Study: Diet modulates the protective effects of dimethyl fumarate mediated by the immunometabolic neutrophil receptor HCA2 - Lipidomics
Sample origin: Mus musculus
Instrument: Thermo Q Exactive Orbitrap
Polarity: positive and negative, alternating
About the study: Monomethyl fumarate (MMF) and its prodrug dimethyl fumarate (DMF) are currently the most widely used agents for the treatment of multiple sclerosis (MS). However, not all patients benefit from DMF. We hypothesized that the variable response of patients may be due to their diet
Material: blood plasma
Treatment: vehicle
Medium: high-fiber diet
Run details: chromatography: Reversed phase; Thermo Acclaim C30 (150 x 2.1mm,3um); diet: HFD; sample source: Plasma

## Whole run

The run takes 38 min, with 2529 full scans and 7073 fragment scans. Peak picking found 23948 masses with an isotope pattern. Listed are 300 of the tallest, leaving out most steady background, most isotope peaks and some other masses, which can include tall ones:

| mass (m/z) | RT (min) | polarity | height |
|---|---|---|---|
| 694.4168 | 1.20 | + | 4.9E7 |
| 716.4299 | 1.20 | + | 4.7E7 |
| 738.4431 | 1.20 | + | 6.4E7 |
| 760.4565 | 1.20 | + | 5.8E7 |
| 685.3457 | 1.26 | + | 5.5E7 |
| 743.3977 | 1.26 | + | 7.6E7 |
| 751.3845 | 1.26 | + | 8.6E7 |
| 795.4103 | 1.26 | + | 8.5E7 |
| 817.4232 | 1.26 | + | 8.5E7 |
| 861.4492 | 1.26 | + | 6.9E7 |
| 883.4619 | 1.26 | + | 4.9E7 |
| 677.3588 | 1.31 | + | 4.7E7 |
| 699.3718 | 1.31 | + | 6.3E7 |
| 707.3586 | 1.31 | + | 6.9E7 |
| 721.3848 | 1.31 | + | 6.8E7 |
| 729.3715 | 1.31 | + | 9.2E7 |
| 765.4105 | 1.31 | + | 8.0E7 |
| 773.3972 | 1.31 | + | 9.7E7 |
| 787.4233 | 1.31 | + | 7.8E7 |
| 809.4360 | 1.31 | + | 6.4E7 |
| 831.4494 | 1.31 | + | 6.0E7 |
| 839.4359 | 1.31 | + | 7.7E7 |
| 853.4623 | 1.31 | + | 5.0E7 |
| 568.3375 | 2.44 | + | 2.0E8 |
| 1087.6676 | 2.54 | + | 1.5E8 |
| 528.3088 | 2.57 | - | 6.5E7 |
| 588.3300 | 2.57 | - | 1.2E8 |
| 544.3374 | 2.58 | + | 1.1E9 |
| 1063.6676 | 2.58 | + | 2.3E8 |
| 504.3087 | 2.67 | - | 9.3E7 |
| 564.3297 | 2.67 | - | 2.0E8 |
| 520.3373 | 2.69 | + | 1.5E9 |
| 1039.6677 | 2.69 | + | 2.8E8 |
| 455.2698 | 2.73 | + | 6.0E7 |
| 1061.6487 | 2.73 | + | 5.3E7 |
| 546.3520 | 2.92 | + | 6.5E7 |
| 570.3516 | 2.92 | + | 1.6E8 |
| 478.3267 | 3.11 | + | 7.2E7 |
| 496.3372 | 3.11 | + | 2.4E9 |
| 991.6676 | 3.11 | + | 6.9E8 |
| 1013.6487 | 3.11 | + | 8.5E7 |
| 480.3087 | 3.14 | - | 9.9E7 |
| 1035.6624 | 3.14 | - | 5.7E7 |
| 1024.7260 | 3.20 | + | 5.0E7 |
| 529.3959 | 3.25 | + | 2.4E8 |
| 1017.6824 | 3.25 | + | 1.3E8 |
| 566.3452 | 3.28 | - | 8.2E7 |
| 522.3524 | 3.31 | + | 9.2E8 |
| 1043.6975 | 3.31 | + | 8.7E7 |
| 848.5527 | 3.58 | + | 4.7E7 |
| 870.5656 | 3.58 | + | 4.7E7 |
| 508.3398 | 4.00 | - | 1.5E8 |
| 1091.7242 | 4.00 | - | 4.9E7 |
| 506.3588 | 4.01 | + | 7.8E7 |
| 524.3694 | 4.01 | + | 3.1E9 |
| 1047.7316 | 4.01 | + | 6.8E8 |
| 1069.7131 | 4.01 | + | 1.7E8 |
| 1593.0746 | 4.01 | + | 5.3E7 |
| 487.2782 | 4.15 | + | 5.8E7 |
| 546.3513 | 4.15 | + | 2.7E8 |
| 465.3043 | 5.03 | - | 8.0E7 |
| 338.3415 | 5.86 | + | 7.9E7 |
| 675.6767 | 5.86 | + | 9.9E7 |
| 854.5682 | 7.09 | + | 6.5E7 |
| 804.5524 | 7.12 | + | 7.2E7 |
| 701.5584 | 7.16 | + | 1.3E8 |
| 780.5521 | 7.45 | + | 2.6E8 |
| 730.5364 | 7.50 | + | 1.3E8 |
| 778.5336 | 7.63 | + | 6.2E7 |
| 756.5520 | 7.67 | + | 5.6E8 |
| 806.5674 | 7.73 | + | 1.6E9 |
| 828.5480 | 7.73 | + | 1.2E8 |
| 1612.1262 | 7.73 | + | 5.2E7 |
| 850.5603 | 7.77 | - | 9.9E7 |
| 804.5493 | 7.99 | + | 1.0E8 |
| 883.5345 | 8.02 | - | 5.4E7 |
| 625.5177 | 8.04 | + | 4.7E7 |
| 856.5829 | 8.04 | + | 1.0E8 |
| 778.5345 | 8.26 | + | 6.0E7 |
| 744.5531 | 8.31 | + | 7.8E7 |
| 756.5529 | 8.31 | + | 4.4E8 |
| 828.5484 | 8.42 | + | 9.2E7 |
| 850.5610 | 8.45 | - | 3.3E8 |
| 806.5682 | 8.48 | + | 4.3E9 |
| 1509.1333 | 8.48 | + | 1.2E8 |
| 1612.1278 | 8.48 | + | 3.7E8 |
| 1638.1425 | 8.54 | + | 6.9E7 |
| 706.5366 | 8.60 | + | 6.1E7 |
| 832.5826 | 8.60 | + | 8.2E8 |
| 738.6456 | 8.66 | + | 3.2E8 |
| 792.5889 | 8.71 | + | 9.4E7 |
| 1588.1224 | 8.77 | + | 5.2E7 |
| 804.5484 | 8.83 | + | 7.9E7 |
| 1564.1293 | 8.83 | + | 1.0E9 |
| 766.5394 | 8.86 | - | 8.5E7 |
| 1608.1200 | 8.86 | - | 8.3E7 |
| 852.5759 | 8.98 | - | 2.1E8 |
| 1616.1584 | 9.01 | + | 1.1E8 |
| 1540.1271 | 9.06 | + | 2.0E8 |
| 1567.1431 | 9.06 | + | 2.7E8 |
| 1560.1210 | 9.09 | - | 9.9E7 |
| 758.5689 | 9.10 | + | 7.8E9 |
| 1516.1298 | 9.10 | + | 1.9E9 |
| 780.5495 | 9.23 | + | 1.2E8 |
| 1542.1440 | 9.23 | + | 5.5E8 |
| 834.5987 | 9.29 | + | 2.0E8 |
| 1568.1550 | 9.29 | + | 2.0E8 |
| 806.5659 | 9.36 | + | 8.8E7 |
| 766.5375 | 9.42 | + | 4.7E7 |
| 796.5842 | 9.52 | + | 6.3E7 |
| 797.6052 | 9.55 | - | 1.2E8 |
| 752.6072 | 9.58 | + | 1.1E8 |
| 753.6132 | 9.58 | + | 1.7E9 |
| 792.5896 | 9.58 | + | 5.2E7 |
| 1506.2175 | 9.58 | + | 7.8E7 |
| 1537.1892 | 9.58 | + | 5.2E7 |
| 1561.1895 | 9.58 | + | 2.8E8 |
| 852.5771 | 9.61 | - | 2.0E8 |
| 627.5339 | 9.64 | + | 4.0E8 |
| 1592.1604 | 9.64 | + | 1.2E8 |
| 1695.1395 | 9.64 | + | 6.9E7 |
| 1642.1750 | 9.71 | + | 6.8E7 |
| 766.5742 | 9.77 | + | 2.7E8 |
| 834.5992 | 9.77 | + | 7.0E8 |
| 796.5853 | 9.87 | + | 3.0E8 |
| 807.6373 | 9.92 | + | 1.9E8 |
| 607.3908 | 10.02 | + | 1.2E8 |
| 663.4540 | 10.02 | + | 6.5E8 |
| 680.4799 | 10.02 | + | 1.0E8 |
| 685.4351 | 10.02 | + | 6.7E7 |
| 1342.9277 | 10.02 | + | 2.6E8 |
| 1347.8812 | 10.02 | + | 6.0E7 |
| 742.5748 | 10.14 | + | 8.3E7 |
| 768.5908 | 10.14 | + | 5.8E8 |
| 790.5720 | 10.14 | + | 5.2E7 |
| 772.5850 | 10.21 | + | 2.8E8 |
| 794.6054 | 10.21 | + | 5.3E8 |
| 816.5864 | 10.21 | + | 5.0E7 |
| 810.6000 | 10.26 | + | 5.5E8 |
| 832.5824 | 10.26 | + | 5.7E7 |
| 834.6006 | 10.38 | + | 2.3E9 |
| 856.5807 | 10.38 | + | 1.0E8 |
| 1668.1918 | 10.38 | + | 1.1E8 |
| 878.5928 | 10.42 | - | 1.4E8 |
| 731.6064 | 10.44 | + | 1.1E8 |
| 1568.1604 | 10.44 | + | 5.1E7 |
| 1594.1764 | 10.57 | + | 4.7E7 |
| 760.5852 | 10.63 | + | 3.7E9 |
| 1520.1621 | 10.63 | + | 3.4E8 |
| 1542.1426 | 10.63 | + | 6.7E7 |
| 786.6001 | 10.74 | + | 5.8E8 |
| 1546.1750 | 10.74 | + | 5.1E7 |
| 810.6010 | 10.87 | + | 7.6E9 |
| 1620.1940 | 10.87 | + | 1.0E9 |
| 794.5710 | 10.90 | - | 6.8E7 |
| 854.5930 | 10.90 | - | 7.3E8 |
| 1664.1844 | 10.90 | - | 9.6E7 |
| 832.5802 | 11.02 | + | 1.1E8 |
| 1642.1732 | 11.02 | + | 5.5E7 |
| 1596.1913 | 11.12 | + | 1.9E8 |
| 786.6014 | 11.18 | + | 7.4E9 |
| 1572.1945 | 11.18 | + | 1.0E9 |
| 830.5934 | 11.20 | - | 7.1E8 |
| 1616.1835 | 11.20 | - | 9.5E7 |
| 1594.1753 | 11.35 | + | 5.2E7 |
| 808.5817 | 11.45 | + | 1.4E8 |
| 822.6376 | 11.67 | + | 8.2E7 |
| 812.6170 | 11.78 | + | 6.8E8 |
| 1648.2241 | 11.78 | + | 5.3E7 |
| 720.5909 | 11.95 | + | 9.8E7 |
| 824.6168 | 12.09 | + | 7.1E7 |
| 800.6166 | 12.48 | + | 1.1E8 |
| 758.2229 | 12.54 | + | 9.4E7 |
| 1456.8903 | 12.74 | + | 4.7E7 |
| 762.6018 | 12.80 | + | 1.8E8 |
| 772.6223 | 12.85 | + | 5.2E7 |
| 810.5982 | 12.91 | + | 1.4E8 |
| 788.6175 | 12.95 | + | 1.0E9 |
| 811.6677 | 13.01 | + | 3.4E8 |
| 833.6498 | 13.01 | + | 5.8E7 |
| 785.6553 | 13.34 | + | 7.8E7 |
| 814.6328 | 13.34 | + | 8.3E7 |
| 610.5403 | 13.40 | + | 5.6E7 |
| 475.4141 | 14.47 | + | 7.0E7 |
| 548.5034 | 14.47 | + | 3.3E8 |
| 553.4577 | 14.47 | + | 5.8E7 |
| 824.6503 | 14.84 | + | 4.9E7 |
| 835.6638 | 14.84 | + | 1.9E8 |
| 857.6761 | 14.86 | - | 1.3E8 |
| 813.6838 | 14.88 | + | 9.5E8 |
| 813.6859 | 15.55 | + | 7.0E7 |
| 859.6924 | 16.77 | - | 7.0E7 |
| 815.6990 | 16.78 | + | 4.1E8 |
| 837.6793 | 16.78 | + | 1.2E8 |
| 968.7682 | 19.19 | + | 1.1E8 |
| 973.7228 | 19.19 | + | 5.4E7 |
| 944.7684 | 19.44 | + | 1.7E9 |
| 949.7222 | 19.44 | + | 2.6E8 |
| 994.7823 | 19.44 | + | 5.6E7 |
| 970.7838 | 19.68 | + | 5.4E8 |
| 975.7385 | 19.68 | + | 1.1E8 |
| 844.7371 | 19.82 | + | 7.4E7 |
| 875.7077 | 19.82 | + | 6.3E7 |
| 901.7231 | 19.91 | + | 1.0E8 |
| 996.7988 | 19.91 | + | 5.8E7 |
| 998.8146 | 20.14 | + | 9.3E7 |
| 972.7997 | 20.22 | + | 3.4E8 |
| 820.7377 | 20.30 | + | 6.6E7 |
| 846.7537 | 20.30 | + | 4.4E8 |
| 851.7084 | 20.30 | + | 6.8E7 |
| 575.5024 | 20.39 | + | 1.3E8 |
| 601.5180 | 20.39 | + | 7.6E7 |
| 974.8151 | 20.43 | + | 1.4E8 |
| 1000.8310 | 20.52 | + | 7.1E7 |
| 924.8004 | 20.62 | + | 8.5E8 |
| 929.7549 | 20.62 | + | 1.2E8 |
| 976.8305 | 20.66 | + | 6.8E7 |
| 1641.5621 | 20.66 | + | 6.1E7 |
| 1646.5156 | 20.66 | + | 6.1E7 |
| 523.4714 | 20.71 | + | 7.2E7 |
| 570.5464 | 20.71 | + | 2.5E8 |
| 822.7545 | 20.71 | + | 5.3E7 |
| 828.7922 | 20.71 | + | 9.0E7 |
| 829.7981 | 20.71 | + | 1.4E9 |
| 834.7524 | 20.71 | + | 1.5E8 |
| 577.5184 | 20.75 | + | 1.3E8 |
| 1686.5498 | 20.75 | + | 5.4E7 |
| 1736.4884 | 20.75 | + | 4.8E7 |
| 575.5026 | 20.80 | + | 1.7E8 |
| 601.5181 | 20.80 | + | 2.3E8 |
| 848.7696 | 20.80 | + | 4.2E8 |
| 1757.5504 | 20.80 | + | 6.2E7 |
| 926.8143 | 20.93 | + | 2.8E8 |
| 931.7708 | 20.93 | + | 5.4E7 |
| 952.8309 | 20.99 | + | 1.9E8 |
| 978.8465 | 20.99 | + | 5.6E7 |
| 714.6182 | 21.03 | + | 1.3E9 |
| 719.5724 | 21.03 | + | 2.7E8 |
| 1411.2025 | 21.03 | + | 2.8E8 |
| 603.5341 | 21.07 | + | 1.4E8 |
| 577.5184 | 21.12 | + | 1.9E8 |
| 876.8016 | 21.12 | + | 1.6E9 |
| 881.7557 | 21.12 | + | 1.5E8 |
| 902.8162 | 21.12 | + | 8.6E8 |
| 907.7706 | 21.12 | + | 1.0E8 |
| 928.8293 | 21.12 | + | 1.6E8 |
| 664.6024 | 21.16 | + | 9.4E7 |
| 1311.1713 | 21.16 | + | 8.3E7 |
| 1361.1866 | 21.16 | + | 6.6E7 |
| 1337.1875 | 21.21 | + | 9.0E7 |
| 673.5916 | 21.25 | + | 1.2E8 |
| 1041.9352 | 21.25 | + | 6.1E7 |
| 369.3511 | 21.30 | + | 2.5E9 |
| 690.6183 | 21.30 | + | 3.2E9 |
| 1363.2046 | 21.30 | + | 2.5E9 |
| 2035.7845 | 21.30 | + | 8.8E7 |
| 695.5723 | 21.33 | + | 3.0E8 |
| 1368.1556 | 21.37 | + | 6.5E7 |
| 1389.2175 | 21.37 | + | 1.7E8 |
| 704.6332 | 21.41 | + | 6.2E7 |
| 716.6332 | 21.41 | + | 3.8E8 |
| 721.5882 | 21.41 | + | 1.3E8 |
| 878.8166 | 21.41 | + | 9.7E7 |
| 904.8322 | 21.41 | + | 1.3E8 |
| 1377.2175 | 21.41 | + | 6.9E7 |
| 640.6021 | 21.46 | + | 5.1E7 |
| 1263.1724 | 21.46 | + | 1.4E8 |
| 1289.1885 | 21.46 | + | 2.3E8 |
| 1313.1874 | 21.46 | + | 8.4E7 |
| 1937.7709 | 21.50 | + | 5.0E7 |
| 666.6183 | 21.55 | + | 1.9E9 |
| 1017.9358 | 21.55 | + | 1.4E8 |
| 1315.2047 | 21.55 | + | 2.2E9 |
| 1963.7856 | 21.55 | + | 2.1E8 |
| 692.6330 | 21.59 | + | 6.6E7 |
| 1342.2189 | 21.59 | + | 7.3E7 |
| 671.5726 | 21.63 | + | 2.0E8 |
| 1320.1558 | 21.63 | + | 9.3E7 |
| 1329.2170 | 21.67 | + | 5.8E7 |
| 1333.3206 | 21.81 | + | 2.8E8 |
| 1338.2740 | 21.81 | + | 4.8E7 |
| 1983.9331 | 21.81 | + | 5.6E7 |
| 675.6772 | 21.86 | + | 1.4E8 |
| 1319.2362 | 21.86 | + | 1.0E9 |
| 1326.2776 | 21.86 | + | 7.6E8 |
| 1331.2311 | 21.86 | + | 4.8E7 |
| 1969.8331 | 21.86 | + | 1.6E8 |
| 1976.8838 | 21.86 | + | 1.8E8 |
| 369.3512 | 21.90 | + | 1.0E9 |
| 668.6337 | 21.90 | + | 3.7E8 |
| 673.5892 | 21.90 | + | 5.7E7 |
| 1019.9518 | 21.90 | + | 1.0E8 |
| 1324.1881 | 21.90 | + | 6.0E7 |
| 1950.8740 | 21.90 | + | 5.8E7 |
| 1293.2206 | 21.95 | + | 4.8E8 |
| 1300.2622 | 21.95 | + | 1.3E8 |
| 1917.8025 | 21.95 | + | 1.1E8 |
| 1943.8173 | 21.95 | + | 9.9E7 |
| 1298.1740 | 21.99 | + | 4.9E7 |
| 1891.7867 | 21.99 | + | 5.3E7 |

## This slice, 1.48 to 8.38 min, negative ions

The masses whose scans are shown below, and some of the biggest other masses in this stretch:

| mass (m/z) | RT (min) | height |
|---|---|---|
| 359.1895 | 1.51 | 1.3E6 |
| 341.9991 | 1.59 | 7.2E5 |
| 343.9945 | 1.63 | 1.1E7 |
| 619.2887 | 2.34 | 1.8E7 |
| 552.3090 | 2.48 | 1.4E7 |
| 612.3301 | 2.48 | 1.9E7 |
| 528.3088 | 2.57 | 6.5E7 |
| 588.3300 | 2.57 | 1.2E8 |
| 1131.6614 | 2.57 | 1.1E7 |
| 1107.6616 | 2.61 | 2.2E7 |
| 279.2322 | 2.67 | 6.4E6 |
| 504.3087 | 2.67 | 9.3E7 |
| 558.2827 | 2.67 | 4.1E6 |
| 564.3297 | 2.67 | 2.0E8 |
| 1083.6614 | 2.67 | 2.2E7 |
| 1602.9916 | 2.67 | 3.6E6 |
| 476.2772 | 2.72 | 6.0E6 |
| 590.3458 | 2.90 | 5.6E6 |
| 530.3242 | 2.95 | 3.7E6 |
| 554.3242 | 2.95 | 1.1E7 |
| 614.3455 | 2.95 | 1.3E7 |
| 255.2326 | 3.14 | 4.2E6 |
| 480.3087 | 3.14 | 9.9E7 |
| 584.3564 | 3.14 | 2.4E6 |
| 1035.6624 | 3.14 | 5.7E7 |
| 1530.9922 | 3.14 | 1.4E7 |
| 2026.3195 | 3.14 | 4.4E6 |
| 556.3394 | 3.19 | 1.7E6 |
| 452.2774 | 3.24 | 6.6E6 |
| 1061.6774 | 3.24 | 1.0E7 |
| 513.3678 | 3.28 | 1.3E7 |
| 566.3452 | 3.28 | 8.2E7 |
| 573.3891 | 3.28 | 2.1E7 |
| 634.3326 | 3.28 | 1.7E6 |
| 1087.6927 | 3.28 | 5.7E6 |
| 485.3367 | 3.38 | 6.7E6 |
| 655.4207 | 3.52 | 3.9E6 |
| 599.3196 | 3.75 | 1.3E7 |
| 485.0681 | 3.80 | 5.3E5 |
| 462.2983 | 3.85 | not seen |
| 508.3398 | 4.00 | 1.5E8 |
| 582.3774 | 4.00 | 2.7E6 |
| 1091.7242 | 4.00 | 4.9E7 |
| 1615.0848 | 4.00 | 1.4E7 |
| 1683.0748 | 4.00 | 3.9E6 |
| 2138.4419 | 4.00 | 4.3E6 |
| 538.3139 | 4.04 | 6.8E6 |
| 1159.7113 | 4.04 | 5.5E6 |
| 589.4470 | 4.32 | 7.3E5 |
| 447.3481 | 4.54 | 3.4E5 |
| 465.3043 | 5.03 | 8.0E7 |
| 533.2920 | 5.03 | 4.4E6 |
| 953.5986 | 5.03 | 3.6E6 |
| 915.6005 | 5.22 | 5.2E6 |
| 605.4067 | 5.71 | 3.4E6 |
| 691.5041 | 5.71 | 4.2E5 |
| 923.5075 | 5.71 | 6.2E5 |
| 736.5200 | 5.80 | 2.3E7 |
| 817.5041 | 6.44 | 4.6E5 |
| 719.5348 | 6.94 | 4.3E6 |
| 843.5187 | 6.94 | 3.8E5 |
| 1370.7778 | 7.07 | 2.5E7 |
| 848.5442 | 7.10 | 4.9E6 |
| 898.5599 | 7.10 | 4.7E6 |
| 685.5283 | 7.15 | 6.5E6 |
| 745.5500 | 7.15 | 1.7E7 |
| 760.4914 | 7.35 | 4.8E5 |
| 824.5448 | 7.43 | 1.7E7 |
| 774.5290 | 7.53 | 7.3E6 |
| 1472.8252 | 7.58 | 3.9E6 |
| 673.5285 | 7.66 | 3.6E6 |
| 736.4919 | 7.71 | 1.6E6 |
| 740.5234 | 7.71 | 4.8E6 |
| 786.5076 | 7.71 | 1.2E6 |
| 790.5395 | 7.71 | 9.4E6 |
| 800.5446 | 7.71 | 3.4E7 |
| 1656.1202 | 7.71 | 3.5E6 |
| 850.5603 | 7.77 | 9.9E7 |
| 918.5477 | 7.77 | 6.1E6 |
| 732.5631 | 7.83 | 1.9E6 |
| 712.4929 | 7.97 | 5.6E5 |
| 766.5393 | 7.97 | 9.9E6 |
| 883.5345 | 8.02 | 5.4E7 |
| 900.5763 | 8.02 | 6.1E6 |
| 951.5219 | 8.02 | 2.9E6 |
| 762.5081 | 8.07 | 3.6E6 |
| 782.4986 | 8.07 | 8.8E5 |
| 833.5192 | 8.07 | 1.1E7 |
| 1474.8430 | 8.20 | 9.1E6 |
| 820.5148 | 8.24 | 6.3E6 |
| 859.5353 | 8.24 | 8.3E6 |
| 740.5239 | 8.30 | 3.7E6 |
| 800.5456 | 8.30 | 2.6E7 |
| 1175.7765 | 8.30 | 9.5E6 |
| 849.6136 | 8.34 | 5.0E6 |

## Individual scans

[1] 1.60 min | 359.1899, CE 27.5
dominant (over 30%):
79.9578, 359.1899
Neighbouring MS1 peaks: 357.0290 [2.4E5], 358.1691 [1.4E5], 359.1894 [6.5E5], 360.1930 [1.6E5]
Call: Ranked ion formulas (unconfirmed): C18H31O5S-, score 0.08.

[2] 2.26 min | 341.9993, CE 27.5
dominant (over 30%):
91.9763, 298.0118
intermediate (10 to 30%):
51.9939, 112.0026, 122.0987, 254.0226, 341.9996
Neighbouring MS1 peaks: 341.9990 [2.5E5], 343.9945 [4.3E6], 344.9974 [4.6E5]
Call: Losses from the precursor: CO2 to 298.0118. Fragments with one fitting formula: 122.0987 C8H12N-.

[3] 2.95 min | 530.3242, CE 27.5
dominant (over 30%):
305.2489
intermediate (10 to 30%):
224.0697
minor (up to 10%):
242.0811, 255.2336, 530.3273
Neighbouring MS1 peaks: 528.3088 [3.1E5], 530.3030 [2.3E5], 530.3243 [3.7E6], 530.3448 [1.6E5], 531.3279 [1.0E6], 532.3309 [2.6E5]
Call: Composition C27H49NO7P-; not identified further. (p = 0.96). Class: Glycerophospholipids.
Peak formulas, by exact mass:
- 530.3273 C27H49NO7P- precursor
- 305.2489 C20H33O2-
- 255.2336 C16H31O2-
- 224.0697 C7H15NO5P-

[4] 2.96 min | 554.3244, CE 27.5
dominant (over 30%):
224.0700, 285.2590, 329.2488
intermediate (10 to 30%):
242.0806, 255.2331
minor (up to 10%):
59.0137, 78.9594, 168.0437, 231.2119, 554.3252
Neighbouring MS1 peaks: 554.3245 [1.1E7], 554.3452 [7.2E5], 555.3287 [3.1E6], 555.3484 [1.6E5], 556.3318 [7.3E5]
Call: Composition C29H49NO7P-; not identified further. (p = 0.92). Class: Glycerophospholipids.
Peak formulas, by exact mass:
- 554.3252 C29H49NO7P- precursor
- 329.2488 C22H33O2-
- 285.2590 C21H33-
- 255.2331 C16H31O2-
- 242.0806 C7H17NO6P-
- 231.2119 C17H27-
- 224.0700 C7H15NO5P-
- 168.0437 C4H11NO4P-
- 78.9594 O3P-
- 59.0137 C2H3O2-

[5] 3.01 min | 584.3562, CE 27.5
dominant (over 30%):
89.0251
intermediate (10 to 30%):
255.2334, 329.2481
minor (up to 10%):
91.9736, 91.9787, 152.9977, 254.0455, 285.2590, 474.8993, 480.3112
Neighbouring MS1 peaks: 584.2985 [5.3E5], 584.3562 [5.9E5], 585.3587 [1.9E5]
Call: Composition C27H55NO10P-; not identified further. This ion alone may not settle the call. (p = 0.92).
Peak formulas, by exact mass:
- 480.3112 C23H47NO7P- (loss of C4H8O3)
- 285.2590 C21H33-
- 255.2334 C16H31O2-
- 152.9977 C3H6O5P-
- 89.0251 C3H5O3-

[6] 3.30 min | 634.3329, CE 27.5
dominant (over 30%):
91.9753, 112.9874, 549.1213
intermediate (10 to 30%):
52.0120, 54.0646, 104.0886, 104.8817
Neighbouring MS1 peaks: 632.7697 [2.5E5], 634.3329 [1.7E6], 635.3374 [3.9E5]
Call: Composition C28H54NNaO11P-; not identified further. This ion alone may not settle the call. (p = 0.98)

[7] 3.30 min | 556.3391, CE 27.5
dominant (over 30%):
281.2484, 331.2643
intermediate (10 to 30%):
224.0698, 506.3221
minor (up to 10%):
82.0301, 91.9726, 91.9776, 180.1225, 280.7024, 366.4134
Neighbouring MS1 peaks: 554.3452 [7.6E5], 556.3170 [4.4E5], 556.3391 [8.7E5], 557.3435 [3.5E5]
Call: Ion C29H51NO7P-, likely [M-H]- of C29H52NO7P; structure open. (p = 0.91). Class: Glycerophospholipids.
Peak formulas, by exact mass:
- 331.2643 C22H35O2-
- 281.2484 C18H33O2-
- 224.0698 C7H15NO5P-
- 82.0301 C4H4NO-
Structure candidates for C29H52NO7P [M-H]-, most likely first:
- CCCCCC=CCC=CCC=CCC=CCCCCCC(=O)OCC(O)COP(=O)(O)OCCN(C)C (in silico) 0.14
- not listed 0.86

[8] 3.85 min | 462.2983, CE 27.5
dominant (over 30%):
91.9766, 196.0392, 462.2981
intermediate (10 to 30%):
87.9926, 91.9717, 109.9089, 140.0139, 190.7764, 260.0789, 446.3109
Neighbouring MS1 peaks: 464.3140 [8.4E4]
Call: Tentatively the lipid LPE O-18:2 (C23H46NO6P, [M-H]-).

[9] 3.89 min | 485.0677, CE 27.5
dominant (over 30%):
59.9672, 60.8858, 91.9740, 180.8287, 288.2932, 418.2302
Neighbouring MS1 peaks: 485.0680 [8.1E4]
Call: Reads as inorganic or metal-containing ion. (p = 0.65)

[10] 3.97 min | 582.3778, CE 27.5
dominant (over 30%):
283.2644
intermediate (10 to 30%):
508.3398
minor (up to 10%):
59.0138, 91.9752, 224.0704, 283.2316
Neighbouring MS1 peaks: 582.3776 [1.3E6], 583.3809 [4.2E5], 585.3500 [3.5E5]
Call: Lipid LPC 18:0 (C26H54NO7P, [M+CH3COO]-), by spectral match. Belongs to lysophosphatidylcholine.
Peak formulas, by exact mass:
- 508.3398 C25H51NO7P- (loss of C3H6O2)
- 283.2644 C18H35O2-
- 224.0704 C7H15NO5P-

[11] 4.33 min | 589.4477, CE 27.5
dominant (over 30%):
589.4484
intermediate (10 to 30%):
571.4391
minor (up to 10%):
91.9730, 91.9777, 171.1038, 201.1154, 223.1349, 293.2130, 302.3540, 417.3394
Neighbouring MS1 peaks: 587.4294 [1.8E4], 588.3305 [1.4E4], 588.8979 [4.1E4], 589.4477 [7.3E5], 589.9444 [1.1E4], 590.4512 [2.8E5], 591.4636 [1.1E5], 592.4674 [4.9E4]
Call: Formula only (level 4): C36H62O6, [M-H]-.
Peak formulas, by exact mass:
- 589.4484 C36H61O6- precursor
- 571.4391 C36H59O5- (loss of H2O)
- 417.3394 C27H45O3- (loss of C9H16O3)
- 293.2130 C18H29O3-
- 223.1349 C13H19O3-
- 201.1154 C10H17O4-
- 171.1038 C9H15O3-

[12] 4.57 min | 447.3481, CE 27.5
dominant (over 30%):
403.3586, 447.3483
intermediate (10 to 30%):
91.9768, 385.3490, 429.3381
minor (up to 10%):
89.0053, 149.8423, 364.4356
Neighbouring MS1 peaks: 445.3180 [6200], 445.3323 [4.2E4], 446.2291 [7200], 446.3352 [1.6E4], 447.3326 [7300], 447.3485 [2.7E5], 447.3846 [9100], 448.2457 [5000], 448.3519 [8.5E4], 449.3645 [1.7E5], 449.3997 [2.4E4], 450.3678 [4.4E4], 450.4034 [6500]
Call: Best ion formula, uncertain: C28H47O4-. (p = 0.68).
Peak formulas, by exact mass:
- 447.3483 C28H47O4- precursor
- 429.3381 C28H45O3- (loss of H2O)
- 403.3586 C27H47O2- (loss of CO2)
- 385.3490 C27H45O- (loss of CH2O3)
Structure candidates for C28H48O4 [M-H]-, most likely first:
- O=C(O)C1(CCCCCCC=CCCCCCCCCC2(C(=O)O)CCCC2)CCCC1 0.07
- O=C(O)C1(CCCCCCC=CCCCCCCC2(C(=O)O)CCCCC2)CCCCC1 0.06
- not listed 0.87

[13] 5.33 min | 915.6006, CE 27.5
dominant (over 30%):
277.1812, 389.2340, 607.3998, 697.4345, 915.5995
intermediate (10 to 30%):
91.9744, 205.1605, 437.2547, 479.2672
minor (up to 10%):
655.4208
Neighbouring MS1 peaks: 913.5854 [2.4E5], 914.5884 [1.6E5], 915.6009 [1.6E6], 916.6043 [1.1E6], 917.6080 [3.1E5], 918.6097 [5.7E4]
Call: Ion C56H83O10-, likely [M-H]- of C56H84O10; structure open. (p = 0.97). Class: Benzene and substituted derivatives.
Peak formulas, by exact mass:
- 915.5995 C56H83O10- precursor
- 697.4345 C41H61O9-
- 655.4208 C39H59O8-
- 607.3998 C38H55O6-
- 479.2672 C26H39O8-
- 437.2547 C24H37O7-
- 389.2340 C23H33O5-
- 277.1812 C17H25O3-
- 205.1605 C14H21O-
Structure candidates for C56H84O10 [M-H]-, most likely first:
- CC(C)(C)c1cc(CCC(=O)OCC(CO)(COC(=O)CCc2cc(C(C)(C)C)c(O)c(C(C)(C)C)c2)COC(=O)CCc2cc(C(C)(C)C)c(O)c(C(C)(C)C)c2)cc(C(C)(C)C)c1O 0.56
- not listed 0.44

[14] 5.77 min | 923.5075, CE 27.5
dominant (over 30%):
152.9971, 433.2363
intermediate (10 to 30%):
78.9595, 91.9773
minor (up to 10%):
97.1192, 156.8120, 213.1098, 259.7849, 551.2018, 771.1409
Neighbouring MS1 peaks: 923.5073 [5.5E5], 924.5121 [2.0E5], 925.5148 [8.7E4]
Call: DLCL 36:4, CCCCCC=CC=CCCCCCCCCC(=O)OCC(O)COP(=O)(O)OCC(O)COP(=O)(O)OCC(O)COC(=O)CCCCCCCCC=CC=CCCCCC or a close isomer (C45H82O15P2, [M-H]-). (p = 0.92). Class: Glycerophospholipids.
Peak formulas, by exact mass:
- 152.9971 C3H6O5P-
- 78.9595 O3P-
Structure candidates for C45H82O15P2 [M-H]-, most likely first:
- DLCL 36:4, CCCCCC=CC=CCCCCCCCCC(=O)OCC(O)COP(=O)(O)OCC(O)COP(=O)(O)OCC(O)COC(=O)CCCCCCCCC=CC=CCCCCC 0.39
- not listed 0.61

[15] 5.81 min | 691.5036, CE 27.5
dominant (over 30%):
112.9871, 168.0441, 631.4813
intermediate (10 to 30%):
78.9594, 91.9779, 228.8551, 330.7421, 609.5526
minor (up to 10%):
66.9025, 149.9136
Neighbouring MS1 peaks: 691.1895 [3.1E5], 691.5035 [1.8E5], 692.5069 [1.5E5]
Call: [M+HCOO]- of SM 30:1;O2, C35H71N2O6P. (p = 0.94).
Peak formulas, by exact mass:
- 631.4813 C34H68N2O6P- (loss of C2H4O2)
- 168.0441 C4H11NO4P-
- 112.9871 C4HO4-
- 78.9594 O3P-

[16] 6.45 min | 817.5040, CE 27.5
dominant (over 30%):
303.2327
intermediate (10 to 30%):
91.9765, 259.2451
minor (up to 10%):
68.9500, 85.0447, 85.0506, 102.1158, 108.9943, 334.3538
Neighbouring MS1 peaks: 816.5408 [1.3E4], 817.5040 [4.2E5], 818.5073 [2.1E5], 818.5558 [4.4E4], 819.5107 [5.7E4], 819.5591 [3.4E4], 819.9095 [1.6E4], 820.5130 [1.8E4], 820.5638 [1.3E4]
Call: Best ion formula, uncertain: C46H74O10P-.
Peak formulas, by exact mass:
- 303.2327 C20H31O2-
- 259.2451 C19H31-

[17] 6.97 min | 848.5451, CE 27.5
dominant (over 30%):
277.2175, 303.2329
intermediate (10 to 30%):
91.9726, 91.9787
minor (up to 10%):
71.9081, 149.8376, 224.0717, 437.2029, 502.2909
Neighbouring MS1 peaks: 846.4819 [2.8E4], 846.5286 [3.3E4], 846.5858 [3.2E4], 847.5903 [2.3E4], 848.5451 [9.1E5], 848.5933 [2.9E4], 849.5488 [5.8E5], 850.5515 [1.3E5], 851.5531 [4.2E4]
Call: Ion C47H79NO10P-, likely [M+HCOO]- of C46H78NO8P; structure open. (p = 0.91). Class: Glycerophospholipids.
Peak formulas, by exact mass:
- 303.2329 C20H31O2-
- 277.2175 C18H29O2-

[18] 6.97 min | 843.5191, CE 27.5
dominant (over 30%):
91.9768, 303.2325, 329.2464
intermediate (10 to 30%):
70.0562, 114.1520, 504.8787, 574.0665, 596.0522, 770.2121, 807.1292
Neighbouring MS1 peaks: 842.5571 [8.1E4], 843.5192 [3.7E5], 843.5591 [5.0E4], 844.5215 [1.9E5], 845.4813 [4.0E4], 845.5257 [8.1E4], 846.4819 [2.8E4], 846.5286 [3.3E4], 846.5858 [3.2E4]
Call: Ion C48H76O10P-, likely [M-H]- of C48H77O10P; structure open.

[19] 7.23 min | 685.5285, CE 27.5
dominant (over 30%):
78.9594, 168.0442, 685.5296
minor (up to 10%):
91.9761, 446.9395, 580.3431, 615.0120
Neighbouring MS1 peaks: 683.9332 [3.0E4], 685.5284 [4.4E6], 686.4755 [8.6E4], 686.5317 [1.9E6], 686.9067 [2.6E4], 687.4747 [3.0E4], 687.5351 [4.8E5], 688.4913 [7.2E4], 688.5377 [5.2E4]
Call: Composition C38H74N2O6P-; not identified further. This ion alone may not settle the call. (p = 0.97).
Peak formulas, by exact mass:
- 685.5296 C38H74N2O6P- precursor
- 168.0442 C4H11NO4P-
- 78.9594 O3P-

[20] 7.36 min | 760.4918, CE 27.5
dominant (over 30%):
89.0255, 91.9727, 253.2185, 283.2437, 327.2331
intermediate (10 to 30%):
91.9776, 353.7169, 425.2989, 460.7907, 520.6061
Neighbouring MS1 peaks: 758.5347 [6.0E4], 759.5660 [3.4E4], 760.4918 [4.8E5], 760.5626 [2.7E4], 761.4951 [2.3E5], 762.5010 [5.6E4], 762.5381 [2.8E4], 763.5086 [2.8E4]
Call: [M-H]- of PE 38:7, C43H72NO8P. (p = 0.95).
Peak formulas, by exact mass:
- 283.2437 C21H31-
- 253.2185 C16H29O2-
- 89.0255 C3H5O3-

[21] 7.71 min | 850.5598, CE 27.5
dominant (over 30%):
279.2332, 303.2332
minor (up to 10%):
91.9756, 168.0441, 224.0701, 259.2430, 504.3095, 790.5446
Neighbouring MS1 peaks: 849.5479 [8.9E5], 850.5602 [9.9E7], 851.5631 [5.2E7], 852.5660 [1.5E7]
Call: Lipid: PC 18:2_20:4 (C46H80NO8P, [M+HCOO]-).
Peak formulas, by exact mass:
- 504.3095 C25H47NO7P-
- 303.2332 C20H31O2-
- 279.2332 C18H31O2-
- 259.2430 C19H31-
- 168.0441 C4H11NO4P-

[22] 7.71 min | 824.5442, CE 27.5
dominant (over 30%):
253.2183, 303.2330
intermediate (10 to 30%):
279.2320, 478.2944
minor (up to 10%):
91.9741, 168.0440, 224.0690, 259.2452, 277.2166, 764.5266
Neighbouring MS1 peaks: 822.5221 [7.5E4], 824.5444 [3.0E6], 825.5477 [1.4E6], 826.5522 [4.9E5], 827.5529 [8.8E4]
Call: [M+HCOO]- of PC 16:1_20:4, C44H78NO8P (rule-based lipid annotation). Double-bond positions are not determined.
Peak formulas, by exact mass:
- 478.2944 C23H45NO7P-
- 303.2330 C20H31O2-
- 279.2320 C18H31O2-
- 277.2166 C18H29O2-
- 259.2452 C19H31-
- 253.2183 C16H29O2-

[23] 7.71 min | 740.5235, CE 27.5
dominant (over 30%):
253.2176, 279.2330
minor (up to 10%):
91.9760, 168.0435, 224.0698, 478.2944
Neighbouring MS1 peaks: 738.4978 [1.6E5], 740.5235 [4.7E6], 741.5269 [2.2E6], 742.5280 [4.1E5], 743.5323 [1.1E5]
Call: Ion C41H75NO8P-, likely [M-H]- of C41H76NO8P; structure open. (p = 1.00). Class: Glycerophospholipids.
Peak formulas, by exact mass:
- 279.2330 C18H31O2-
- 253.2176 C16H29O2-
- 168.0435 C4H11NO4P-

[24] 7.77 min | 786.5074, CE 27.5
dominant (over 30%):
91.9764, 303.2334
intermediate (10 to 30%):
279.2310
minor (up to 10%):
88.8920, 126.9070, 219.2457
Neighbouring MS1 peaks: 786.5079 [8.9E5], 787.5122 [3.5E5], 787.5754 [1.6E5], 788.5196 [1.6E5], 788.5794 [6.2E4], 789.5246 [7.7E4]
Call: Ion C45H73NO8P-, likely [M-H]- of C45H74NO8P; structure open. (p = 0.94). Class: Glycerophospholipids.
Peak formulas, by exact mass:
- 303.2334 C20H31O2-

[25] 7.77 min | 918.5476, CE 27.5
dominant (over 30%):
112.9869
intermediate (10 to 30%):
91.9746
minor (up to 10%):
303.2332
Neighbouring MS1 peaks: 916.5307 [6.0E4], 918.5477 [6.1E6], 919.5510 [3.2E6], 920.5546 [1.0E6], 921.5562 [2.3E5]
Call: Comes out with scan 21, and together they fit one molecule, C46H80NO8P, as [M+HCOO]- there and [M+HCOO+HCOONa]- here. The ion is then C48H82NNaO12P-.
Peak formulas, by exact mass:
- 112.9869 C2H2NaO4-

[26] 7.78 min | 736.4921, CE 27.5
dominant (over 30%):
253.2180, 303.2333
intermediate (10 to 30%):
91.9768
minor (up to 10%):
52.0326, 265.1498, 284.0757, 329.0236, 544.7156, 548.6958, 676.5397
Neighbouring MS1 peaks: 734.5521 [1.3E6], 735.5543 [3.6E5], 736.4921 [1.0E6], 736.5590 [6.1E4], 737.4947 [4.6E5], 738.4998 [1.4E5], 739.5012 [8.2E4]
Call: Ion C41H71NO8P-, likely [M-H]- of C41H72NO8P; structure open. (p = 0.95). Class: Glycerophospholipids.
Peak formulas, by exact mass:
- 303.2333 C20H31O2-
- 253.2180 C16H29O2-

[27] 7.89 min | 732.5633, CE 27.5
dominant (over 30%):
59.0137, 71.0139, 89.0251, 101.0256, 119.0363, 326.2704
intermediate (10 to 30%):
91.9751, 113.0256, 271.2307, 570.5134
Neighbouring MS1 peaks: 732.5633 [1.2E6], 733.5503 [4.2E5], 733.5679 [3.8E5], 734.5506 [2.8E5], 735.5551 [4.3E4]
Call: [M-H]- of HexCer 34:0;O4, C40H79NO10. (p = 0.90).
Peak formulas, by exact mass:
- 570.5134 C34H68NO5- (loss of C6H10O5)
- 326.2704 C19H36NO3-
- 119.0363 C4H7O4-
- 113.0256 C5H5O3-
- 101.0256 C4H5O3-
- 89.0251 C3H5O3-
- 71.0139 C3H3O2-
- 59.0137 C2H3O2-

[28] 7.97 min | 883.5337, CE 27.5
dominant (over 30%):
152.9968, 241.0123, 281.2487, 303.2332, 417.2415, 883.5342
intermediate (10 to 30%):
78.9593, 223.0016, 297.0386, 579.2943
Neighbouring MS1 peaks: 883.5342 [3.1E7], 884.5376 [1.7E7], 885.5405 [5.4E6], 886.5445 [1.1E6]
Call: Lipid: PI 18:1_20:4 (C47H81O13P, [M-H]-).
Peak formulas, by exact mass:
- 883.5342 C47H80O13P- precursor
- 579.2943 C27H48O11P-
- 303.2332 C20H31O2-
- 297.0386 C9H14O9P-
- 281.2487 C18H33O2-
- 241.0123 C6H10O8P-
- 223.0016 C6H8O7P-
- 152.9968 C3H6O5P-
- 78.9593 O3P-

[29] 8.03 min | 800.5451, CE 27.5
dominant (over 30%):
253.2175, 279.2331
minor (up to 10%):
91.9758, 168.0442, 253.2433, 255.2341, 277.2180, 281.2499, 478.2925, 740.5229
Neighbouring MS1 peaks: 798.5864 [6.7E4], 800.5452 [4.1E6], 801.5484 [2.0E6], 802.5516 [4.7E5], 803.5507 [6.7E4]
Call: PC 16:1_18:2, C42H78NO8P, [M+HCOO]-; phosphatidylcholine by its class-specific fragments.
Peak formulas, by exact mass:
- 740.5229 C41H75NO8P- (loss of C2H4O2)
- 279.2331 C18H31O2-
- 277.2180 C18H29O2-
- 253.2175 C16H29O2-
- 168.0442 C4H11NO4P-

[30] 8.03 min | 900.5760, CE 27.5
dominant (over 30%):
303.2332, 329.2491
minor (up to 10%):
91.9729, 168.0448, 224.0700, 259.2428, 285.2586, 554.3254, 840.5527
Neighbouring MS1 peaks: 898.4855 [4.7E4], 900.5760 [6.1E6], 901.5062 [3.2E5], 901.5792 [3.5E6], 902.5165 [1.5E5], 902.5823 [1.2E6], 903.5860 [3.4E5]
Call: PC 20:4_22:5, C50H82NO8P, [M+HCOO]-; phosphatidylcholine by its class-specific fragments.
Peak formulas, by exact mass:
- 840.5527 C49H79NO8P- (loss of C2H4O2)
- 329.2491 C22H33O2-
- 303.2332 C20H31O2-
- 285.2586 C21H33-
- 259.2428 C19H31-

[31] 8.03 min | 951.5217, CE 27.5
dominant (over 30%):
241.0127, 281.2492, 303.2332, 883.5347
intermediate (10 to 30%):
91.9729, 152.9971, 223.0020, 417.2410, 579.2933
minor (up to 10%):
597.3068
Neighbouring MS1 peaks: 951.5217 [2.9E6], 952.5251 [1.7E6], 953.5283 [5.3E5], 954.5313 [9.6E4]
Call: Elutes with scan 28, and together they fit one molecule, C47H81O13P, as [M-H]- there and [M-H+HCOONa]- here. [M-H+HCOONa]- of PI 38:5, C47H81O13P. This ion alone may not settle the call. (p = 0.92)

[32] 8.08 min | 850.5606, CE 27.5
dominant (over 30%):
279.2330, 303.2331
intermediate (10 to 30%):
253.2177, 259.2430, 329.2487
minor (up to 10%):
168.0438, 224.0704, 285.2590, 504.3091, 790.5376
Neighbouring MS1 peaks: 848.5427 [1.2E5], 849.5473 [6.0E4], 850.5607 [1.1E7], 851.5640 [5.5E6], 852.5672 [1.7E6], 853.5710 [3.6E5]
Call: [M+HCOO]- of PC 38:6, C46H80NO8P (rule-based lipid annotation). Sum composition; the individual chains are not resolved.
Peak formulas, by exact mass:
- 790.5376 C45H77NO8P- (loss of C2H4O2)
- 504.3091 C25H47NO7P-
- 329.2487 C22H33O2-
- 303.2331 C20H31O2-
- 285.2590 C21H33-
- 279.2330 C18H31O2-
- 259.2430 C19H31-
- 253.2177 C16H29O2-
- 224.0704 C7H15NO5P-
- 168.0438 C4H11NO4P-

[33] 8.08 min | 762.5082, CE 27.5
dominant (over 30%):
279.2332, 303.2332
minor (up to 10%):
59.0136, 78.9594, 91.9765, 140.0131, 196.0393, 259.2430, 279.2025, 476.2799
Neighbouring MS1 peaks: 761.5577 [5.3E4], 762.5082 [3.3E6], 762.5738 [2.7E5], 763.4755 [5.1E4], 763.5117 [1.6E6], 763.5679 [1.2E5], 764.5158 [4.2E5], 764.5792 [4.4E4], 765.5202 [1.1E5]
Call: PE 18:2_20:4, C43H74NO8P, [M-H]-; phosphatidylethanolamine by its class-specific fragments.
Peak formulas, by exact mass:
- 476.2799 C23H43NO7P-
- 303.2332 C20H31O2-
- 279.2332 C18H31O2-
- 259.2430 C19H31-
- 140.0131 C2H7NO4P-

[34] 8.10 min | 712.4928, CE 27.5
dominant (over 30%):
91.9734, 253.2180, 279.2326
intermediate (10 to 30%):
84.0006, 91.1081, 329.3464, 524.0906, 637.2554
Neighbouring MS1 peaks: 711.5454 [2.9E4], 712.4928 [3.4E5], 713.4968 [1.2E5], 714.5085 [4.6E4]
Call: Ion C39H71NO8P-, likely [M-H]- of C39H72NO8P; structure open. (p = 0.94). Class: Glycerophospholipids.
Peak formulas, by exact mass:
- 329.3464 C21H45O2-
- 279.2326 C18H31O2-
- 253.2180 C16H29O2-

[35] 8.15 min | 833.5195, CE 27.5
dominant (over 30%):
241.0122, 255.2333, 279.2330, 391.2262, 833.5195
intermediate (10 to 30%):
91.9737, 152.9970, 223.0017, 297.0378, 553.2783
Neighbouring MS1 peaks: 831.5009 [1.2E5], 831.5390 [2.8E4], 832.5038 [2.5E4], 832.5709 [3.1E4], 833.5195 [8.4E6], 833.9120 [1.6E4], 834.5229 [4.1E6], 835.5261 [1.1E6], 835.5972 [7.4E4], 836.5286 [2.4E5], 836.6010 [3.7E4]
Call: PI 16:0_18:2, C43H79O13P, [M-H]-; phosphatidylinositol by its class-specific fragments.
Peak formulas, by exact mass:
- 833.5195 C43H78O13P- precursor
- 553.2783 C25H46O11P-
- 279.2330 C18H31O2-
- 255.2333 C16H31O2-
- 241.0122 C6H10O8P-
- 223.0017 C6H8O7P-
- 152.9970 C3H6O5P-

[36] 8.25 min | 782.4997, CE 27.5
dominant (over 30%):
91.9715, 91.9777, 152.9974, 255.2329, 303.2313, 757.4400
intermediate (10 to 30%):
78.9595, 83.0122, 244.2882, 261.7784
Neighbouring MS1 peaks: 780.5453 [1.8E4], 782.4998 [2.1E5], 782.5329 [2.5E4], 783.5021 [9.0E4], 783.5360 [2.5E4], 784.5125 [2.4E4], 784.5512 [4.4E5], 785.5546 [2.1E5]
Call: Best ion formula, uncertain: C42H73NO10P-. Some main peaks are unassigned, so the spectrum may be mixed.

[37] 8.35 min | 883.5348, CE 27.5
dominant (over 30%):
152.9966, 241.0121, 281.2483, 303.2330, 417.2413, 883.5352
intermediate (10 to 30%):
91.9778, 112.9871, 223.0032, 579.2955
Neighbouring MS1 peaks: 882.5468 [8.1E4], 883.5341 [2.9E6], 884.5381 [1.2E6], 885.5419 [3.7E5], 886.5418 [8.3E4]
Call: [M-H]- of PI 18:1_20:4, C47H81O13P (rule-based lipid annotation).
Peak formulas, by exact mass:
- 883.5352 C47H80O13P- precursor
- 579.2955 C27H48O11P-
- 303.2330 C20H31O2-
- 281.2483 C18H33O2-
- 241.0121 C6H10O8P-
- 152.9966 C3H6O5P-
- 112.9871 C4HO4-

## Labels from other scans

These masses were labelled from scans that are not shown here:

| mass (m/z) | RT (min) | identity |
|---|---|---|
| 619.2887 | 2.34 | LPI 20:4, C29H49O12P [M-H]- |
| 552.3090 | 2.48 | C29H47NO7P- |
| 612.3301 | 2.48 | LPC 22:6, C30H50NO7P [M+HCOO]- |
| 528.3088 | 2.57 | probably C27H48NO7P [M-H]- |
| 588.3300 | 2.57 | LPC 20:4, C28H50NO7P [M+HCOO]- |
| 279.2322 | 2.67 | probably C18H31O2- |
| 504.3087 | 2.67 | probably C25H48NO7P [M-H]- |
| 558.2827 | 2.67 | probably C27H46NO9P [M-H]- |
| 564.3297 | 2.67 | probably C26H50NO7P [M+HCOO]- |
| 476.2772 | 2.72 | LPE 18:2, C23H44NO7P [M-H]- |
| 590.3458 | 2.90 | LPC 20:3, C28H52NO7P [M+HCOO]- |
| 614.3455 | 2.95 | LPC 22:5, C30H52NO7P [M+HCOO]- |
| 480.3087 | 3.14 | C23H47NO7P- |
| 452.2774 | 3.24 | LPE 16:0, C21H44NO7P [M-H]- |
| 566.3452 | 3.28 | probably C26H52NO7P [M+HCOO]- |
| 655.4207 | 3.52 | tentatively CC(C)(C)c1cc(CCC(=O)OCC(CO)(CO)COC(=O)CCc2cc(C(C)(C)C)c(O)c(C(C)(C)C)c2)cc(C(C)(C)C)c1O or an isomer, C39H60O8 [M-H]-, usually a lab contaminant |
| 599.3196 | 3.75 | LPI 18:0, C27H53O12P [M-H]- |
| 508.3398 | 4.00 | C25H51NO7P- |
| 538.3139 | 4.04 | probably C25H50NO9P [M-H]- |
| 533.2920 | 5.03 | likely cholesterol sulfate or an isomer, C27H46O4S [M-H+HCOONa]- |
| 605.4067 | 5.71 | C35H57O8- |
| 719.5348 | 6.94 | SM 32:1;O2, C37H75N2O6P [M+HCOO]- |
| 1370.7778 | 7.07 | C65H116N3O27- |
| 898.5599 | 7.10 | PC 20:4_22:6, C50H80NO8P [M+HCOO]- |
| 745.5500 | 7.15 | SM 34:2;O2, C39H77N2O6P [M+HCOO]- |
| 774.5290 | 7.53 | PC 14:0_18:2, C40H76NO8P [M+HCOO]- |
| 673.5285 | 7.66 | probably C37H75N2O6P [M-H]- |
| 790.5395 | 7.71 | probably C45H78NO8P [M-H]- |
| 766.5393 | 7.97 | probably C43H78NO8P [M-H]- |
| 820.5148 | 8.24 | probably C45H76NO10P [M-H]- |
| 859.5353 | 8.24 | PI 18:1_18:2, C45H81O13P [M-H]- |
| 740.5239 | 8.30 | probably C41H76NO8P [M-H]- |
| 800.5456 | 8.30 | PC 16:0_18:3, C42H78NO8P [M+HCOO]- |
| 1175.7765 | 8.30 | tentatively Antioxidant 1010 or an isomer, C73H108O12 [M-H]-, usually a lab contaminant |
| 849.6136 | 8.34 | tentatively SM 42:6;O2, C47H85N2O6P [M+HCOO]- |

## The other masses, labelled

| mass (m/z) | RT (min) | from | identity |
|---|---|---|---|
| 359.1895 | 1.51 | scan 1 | not assigned |
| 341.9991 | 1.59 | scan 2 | not assigned |
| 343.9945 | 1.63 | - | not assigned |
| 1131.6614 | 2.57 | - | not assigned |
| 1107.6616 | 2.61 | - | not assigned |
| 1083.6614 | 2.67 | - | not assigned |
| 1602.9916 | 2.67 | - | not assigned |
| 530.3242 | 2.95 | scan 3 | C27H49NO7P- |
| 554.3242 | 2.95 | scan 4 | C29H49NO7P- |
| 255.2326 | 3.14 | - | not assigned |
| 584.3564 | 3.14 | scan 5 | probably C27H55NO10P- |
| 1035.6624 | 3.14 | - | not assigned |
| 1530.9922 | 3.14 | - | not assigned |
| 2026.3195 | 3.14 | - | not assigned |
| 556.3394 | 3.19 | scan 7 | probably C29H52NO7P [M-H]- |
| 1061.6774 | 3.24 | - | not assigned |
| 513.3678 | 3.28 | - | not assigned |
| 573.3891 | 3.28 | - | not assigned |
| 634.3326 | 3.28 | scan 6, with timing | probably [M+HCOO+HCOONa]- of the molecule that gives 566.3452 (C26H52NO7P) |
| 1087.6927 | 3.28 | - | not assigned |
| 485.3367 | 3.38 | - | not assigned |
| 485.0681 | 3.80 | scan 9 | probably an inorganic or metal-containing ion |
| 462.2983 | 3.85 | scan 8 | tentatively LPE O-18:2, C23H46NO6P [M-H]- (not in the survey scan, so doubtful) |
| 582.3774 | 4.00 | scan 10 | putatively LPC 18:0, C26H54NO7P [M+CH3COO]- |
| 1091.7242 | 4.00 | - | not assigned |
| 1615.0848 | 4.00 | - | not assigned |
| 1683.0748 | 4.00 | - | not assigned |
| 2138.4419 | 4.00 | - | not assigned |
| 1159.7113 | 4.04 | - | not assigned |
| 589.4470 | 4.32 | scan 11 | probably C36H62O6 [M-H]- |
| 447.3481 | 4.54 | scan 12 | tentatively C28H47O4- |
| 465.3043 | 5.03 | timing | probably [M-H]- of the molecule that gives 533.2920 (likely cholesterol sulfate or an isomer) |
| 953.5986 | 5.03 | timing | probably [2M+Na-2H]- of the molecule that gives 533.2920 (likely cholesterol sulfate or an isomer) |
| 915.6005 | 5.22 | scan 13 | probably C56H84O10 [M-H]- |
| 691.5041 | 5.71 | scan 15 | SM 30:1;O2, C35H71N2O6P [M+HCOO]- |
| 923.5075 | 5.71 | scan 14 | DLCL 36:4 or an isomer, C45H82O15P2 [M-H]- |
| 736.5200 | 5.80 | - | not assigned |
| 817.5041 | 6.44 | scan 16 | tentatively C46H74O10P- |
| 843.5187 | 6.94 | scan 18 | probably C48H77O10P [M-H]- |
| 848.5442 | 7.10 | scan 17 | probably C46H78NO8P [M+HCOO]- |
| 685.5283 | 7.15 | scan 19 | probably C38H74N2O6P- |
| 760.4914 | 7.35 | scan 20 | PE 38:7, C43H72NO8P [M-H]- |
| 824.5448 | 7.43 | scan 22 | PC 16:1_20:4, C44H78NO8P [M+HCOO]- |
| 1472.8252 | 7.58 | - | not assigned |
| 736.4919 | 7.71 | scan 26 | probably C41H72NO8P [M-H]- |
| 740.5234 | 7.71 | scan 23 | probably C41H76NO8P [M-H]- |
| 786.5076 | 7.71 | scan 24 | probably C45H74NO8P [M-H]- |
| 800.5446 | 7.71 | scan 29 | PC 16:1_18:2, C42H78NO8P [M+HCOO]- |
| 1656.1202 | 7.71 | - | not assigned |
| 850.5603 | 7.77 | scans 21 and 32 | PC 18:2_20:4, C46H80NO8P [M+HCOO]- |
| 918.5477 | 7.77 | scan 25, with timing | probably [M+HCOO+HCOONa]- of the molecule that gives 850.5603 (PC 18:2_20:4) |
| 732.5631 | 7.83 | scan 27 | HexCer 34:0;O4, C40H79NO10 [M-H]- |
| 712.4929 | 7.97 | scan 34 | probably C39H72NO8P [M-H]- |
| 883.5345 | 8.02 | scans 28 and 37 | PI 18:1_20:4, C47H81O13P [M-H]- |
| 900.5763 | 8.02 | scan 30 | PC 20:4_22:5, C50H82NO8P [M+HCOO]- |
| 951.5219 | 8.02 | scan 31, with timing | probably [M-H+HCOONa]- of the molecule that gives 883.5345 (PI 18:1_20:4) |
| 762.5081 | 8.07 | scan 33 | PE 18:2_20:4, C43H74NO8P [M-H]- |
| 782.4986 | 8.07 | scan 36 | tentatively C42H73NO10P- (the spectrum may be mixed) |
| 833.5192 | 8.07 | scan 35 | PI 16:0_18:2, C43H79O13P [M-H]- |
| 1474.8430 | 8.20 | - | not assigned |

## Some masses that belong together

- At 3.28 min, 2 masses probably come from one molecule, C26H52NO7P: 566.3452 [M+HCOO]- and 634.3326 [M+HCOO+HCOONa]-.
- At 5.03 min, 3 masses probably come from one molecule, likely cholesterol sulfate or an isomer (C27H46O4S): 533.2920 [M-H+HCOONa]-, 465.3043 [M-H]- and 953.5986 [2M+Na-2H]-.
- At 7.77 min, 2 masses probably come from one molecule, PC 18:2_20:4 (C46H80NO8P): 850.5603 [M+HCOO]- and 918.5477 [M+HCOO+HCOONa]-.
- At 8.02 min, 2 masses probably come from one molecule, PI 18:1_20:4 (C47H81O13P): 883.5345 [M-H]- and 951.5219 [M-H+HCOONa]-.